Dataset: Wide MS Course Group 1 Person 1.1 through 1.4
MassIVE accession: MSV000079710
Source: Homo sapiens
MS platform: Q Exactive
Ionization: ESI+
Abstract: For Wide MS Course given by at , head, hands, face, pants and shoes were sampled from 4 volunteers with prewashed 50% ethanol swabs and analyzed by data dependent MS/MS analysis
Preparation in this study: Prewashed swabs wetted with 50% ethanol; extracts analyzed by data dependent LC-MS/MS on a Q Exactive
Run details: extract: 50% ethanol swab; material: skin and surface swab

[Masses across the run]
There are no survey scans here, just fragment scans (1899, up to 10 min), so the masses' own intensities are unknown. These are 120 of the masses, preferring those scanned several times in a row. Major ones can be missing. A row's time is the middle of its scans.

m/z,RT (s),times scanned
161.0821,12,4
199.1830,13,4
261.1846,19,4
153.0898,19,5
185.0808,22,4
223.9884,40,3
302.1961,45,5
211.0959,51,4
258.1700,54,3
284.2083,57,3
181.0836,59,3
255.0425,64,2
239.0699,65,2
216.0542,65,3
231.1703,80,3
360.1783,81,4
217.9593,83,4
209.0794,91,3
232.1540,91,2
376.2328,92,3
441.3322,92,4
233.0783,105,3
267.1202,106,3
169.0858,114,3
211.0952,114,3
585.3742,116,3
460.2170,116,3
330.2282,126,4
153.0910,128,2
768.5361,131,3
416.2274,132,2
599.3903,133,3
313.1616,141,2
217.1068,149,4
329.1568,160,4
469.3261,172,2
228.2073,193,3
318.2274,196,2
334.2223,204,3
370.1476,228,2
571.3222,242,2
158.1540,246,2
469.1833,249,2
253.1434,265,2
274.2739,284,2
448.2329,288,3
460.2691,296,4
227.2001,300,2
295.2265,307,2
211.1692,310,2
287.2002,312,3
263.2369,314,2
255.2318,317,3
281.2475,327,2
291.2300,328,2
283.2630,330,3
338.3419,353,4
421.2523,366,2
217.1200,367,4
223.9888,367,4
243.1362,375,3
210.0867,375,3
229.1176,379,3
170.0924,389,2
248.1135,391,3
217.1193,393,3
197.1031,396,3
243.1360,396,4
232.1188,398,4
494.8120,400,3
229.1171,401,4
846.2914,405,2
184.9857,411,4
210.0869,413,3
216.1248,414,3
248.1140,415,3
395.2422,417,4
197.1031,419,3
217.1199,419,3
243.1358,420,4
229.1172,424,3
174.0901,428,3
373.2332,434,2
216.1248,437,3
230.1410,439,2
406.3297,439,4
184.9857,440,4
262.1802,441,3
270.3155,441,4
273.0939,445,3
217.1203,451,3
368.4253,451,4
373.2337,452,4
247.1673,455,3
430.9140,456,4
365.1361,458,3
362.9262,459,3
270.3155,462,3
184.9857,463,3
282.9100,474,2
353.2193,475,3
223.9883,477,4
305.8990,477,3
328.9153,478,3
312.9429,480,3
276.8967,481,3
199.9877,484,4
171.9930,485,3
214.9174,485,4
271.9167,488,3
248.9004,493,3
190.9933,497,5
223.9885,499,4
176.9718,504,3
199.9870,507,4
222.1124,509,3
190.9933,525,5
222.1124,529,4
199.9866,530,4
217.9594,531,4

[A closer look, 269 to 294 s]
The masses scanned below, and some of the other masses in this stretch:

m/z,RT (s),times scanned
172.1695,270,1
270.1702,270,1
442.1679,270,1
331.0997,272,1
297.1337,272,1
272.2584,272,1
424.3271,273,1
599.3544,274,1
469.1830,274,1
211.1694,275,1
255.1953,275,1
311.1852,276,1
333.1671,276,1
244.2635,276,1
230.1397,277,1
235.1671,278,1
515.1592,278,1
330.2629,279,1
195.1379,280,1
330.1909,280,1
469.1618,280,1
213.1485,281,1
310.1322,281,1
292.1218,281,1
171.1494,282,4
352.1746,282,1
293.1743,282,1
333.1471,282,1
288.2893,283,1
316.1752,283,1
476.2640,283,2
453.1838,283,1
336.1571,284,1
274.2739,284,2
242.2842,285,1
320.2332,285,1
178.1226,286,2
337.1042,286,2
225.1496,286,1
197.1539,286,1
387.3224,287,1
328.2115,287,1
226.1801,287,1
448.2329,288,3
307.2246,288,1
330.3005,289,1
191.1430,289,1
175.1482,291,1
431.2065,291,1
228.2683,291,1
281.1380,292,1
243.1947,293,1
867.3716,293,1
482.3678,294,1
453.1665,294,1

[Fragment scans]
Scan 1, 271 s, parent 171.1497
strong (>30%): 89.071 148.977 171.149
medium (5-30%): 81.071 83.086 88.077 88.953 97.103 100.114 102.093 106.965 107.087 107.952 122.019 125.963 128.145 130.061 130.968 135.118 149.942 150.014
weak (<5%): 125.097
Ion C9H19N2O+, likely [M+H]+ of C9H18N2O; structure open.

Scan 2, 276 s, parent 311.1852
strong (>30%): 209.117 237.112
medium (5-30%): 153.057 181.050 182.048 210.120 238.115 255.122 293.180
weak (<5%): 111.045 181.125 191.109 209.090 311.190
Ion C17H27O5+, likely [M+H]+ of C17H26O5; structure open.
Peak formulas, by exact mass:
  311.190 C17H27O5+ (precursor)
  237.112 C13H17O4+ (C4H10O lost)
  209.117 C12H17O3+
  181.050 C9H9O4+
  111.045 C6H7O2+

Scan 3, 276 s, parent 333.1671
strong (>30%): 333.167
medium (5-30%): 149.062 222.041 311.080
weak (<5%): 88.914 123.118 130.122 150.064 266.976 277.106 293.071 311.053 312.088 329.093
Appears at about the same time as scan 2, and together they fit one molecule, C17H26O5, as [M+H]+ there and [M+Na]+ here. So this ion is probably C17H26NaO5+.

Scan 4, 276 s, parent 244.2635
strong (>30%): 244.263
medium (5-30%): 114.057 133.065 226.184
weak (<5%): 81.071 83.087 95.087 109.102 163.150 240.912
Ion formula probably C15H34NO+.

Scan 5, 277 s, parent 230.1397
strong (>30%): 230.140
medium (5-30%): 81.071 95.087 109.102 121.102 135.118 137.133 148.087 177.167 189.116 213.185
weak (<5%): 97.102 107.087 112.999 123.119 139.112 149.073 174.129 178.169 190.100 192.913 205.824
Composition C12H16N5+; not identified further. A better scan would help confirm this.

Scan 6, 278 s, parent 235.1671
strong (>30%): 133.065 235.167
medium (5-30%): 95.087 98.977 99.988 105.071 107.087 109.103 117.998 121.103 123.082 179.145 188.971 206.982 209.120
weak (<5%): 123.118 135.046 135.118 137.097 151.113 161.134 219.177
No confident formula. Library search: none.

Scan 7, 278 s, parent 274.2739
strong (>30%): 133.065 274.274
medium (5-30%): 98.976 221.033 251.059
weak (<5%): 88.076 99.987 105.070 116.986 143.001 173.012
Composition C16H36NO2+; not identified further.

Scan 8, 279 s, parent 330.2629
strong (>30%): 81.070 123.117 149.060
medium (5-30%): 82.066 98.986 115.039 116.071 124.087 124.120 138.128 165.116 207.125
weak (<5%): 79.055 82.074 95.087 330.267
Ion formula probably C18H36NO4+. A better scan would help confirm this.
Peak formulas, by exact mass:
  330.267 C18H36NO4+ (precursor)
  149.060 C9H9O2+
  123.117 C9H15+
  115.039 C5H7O3+
  95.087 C7H11+
  81.070 C6H9+

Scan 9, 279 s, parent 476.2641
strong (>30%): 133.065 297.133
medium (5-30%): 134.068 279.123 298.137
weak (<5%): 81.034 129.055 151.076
Ion formula probably C26H38NO7+.
Peak formulas, by exact mass:
  297.133 C15H21O6+
  279.123 C15H19O5+
  151.076 C9H11O2+
  133.065 C9H9O+

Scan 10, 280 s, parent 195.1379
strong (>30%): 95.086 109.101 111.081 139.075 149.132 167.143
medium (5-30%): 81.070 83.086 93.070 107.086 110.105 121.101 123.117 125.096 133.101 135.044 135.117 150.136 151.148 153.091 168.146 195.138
Composition C12H19O2+; not identified further.
Peak formulas, by exact mass:
  195.138 C12H19O2+ (precursor)
  167.143 C11H19O+ (CO lost)
  153.091 C9H13O2+ (C3H6 lost)
  151.148 C11H19+ (CO2 lost)
  149.132 C11H17+ (CH2O2 lost)
  139.075 C8H11O2+ (C4H8 lost)
  135.117 C10H15+ (C2H4O2 lost)
  133.101 C10H13+ (C2H6O2 lost)
  125.096 C8H13O+ (C4H6O lost)
  123.117 C9H15+ (C3H4O2 lost)
  121.101 C9H13+ (C3H6O2 lost)
  111.081 C7H11O+ (C5H8O lost)
  109.101 C8H13+ (C4H6O2 lost)
  107.086 C8H11+ (C4H8O2 lost)
  95.086 C7H11+
  93.070 C7H9+
  83.086 C6H11+
  81.070 C6H9+

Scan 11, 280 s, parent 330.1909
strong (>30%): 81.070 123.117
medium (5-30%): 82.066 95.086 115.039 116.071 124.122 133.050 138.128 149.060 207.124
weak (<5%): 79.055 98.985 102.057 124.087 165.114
Ion C16H28NO6+, likely [M+H]+ of C16H27NO6; structure open.
Peak formulas, by exact mass:
  149.060 C9H9O2+
  138.128 C9H16N+
  133.050 C5H9O4+
  123.117 C9H15+
  116.071 C5H10NO2+
  115.039 C5H7O3+
  95.086 C7H11+
  82.066 C5H8N+
  81.070 C6H9+
  79.055 C6H7+

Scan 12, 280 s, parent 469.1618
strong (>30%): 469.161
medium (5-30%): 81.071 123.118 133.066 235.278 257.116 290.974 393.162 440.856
Composition C24H30KO7+; not identified further. Another ion of the same compound would help confirm this.

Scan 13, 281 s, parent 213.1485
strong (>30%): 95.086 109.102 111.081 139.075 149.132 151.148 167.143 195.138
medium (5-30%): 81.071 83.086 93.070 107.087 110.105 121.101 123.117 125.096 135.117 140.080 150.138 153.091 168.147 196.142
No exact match. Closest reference: gamma-Undecalactone, CCCCCCCC1CCC(=O)O1 ([M+H]+ 185.1536), shifted by +27.9949 (+CO). Formula C12H20O3, [M+H]+. Treat the relationship as a lead only.
Peak formulas, by exact mass:
  195.138 C12H19O2+ (H2O lost)
  167.143 C11H19O+ (CH2O2 lost)
  153.091 C9H13O2+ (C3H8O lost)
  149.132 C11H17+ (CH2O2 + H2O lost)
  139.075 C8H11O2+ (C4H10O lost)
  125.096 C8H13O+ (C4H8O2 lost)
  123.117 C9H15+ (C3H6O3 lost)
  121.101 C9H13+ (C3H8O3 lost)
  111.081 C7H11O+
  109.102 C8H13+
  95.086 C7H11+
  93.070 C7H9+
  83.086 C6H11+
  81.071 C6H9+

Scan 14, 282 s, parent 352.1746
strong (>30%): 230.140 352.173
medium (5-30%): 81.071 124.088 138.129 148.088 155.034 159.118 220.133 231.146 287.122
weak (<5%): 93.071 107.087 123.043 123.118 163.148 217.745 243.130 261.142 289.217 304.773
Ion formula probably C16H27NNaO6+. Another ion of the same compound would help confirm this.
Peak formulas, by exact mass:
  352.173 C16H27NNaO6+ (precursor)
  230.140 C11H20NO4+
  220.133 C13H18NO2+
  163.148 C12H19+
  159.118 C12H15+
  155.034 C7H7O4+
  148.088 C10H12O+•
  123.043 C5H8NaO2+
  107.087 C8H11+
  93.071 C7H9+
  81.071 C6H9+

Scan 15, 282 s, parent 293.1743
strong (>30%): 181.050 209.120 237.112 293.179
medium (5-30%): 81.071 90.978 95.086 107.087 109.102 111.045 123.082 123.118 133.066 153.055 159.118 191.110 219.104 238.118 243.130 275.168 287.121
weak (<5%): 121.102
Ion formula probably C17H25O4+.

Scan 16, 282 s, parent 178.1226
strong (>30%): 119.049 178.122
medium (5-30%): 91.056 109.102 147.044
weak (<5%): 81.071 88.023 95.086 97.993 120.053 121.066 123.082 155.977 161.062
Composition C11H16NO+; not identified further.
Peak formulas, by exact mass:
  178.122 C11H16NO+ (precursor)
  119.049 C8H7O+ (C3H9N lost)
  109.102 C8H13+ (C3H3NO lost)
  95.086 C7H11+ (C4H5NO lost)

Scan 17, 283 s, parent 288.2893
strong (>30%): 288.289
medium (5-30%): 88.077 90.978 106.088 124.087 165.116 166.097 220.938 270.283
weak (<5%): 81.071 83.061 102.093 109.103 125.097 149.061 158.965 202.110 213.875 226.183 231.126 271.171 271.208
Ion C17H38NO2+, likely [M+NH4]+ of C17H34O2; structure open.

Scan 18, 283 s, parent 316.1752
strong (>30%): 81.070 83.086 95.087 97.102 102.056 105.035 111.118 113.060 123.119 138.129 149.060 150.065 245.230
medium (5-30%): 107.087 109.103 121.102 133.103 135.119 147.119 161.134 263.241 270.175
Composition C15H26NO6+; not identified further.

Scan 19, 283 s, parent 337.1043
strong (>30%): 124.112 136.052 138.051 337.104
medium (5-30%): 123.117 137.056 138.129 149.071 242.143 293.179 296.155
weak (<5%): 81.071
Composition C18H18NaO5+; not identified further. Another ion of the same compound would help confirm this.

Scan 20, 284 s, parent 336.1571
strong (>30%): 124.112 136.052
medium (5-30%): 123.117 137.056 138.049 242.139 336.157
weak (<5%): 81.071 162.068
Ion formula probably C15H27ClNO5+.
Peak formulas, by exact mass:
  336.157 C15H27ClNO5+ (precursor)
  242.139 C12H20NO4+ (C3H7ClO lost)
  136.052 C5H11ClNO+
  124.112 C8H14N+
  123.117 C9H15+
Structure candidates for C15H26ClNO5 [M+H]+, most likely first:
  CC1(C)CC(OC(=O)CCC(=O)O)CC(C)(C)N1OCCCl (in silico), p=0.15
  not listed, p=0.85

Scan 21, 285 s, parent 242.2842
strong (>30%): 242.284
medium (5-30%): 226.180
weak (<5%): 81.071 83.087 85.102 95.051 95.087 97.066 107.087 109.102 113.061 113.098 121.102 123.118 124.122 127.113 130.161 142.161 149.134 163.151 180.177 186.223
Ion formula probably C16H36N+.

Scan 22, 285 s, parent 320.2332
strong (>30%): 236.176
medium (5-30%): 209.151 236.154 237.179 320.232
Tentative formulas, best first: C18H30N3O2+ 0.12. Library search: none.

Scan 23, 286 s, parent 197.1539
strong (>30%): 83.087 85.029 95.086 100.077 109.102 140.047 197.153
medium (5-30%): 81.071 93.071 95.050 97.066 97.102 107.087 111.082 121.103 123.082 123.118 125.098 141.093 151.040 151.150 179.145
Composition C12H21O2+; not identified further. A better scan would help confirm this.

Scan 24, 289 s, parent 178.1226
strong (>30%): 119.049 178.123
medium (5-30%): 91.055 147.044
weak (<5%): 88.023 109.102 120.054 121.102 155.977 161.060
Composition C11H16NO+; not identified further.
Peak formulas, by exact mass:
  178.123 C11H16NO+ (precursor)
  119.049 C8H7O+ (C3H9N lost)
  91.055 C7H7+ (C4H9NO lost)

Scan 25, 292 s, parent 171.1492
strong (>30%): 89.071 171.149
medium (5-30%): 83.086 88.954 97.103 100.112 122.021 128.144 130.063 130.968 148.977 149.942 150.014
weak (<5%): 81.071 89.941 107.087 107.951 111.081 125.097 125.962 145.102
Ion C9H19N2O+, likely [M+H]+ of C9H18N2O; structure open.
Peak formulas, by exact mass:
  171.149 C9H19N2O+ (precursor)
  128.144 C8H18N+ (HNCO lost)
  100.112 C6H14N+ (C3H5NO lost)
  89.071 C3H9N2O+ (C6H10 lost)
  83.086 C6H11+ (C3H8N2O lost)
  81.071 C6H9+ (C3H10N2O lost)
Structure candidates for C9H18N2O [M+H]+, most likely first:
  1-Cyclohexyl-3-ethylurea, CCNC(=O)NC1CCCCC1, p=0.13
  not listed, p=0.87

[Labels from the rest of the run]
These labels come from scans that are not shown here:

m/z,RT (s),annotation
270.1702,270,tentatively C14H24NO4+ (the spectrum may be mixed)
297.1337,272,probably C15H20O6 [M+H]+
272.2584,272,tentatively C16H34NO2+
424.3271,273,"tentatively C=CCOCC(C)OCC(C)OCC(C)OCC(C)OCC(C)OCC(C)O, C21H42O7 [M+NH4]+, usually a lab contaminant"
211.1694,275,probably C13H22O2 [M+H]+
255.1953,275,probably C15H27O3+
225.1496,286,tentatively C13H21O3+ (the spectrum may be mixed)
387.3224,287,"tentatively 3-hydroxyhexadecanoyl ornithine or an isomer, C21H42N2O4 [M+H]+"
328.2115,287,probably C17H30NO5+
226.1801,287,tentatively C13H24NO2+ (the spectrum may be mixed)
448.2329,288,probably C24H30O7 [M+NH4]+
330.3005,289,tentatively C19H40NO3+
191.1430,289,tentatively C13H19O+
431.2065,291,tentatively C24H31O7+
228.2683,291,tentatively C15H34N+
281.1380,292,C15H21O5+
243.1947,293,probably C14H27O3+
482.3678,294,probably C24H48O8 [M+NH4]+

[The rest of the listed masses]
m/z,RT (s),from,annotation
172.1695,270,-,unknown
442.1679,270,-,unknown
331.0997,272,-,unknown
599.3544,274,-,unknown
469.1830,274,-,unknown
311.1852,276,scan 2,probably C17H26O5 [M+H]+
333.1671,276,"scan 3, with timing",probably [M+Na]+ of the molecule that gives 311.1852 (C17H26O5)
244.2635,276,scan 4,tentatively C15H34NO+
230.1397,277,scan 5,probably C12H16N5+
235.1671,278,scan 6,unknown
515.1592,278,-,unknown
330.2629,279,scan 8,tentatively C18H36NO4+
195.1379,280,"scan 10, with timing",probably [M+H-H2O]+ of the molecule that gives 213.1485 (C12H20O3)
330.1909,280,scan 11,probably C16H27NO6 [M+H]+
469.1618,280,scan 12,probably C24H30KO7+
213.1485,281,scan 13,probably C12H20O3 [M+H]+
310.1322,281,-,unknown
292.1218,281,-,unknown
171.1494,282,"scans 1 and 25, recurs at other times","probably C9H18N2O [M+H]+ (perhaps background, or a peak's tail)"
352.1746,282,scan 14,tentatively C16H27NNaO6+
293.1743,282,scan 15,tentatively C17H25O4+
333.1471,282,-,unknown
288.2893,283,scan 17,probably C17H34O2 [M+NH4]+
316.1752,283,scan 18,probably C15H26NO6+
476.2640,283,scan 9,tentatively C26H38NO7+
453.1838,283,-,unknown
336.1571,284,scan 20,tentatively C15H27ClNO5+
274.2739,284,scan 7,probably C16H36NO2+
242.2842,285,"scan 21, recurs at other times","tentatively C16H36N+ (perhaps background, or a peak's tail)"
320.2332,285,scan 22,unknown
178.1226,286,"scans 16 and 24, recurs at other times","C11H16NO+ (perhaps background, or a peak's tail)"
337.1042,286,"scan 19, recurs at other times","probably C18H18NaO5+ (perhaps background, or a peak's tail)"
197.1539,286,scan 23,probably C12H21O2+
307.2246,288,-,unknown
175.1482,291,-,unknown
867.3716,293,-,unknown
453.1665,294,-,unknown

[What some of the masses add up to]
- At 276 s, 2 masses probably come from one molecule, C17H26O5: 311.1852 [M+H]+ and 333.1671 [M+Na]+.
- At 281 s, 2 masses probably come from one molecule, C12H20O3: 213.1485 [M+H]+ and 195.1379 [M+H-H2O]+.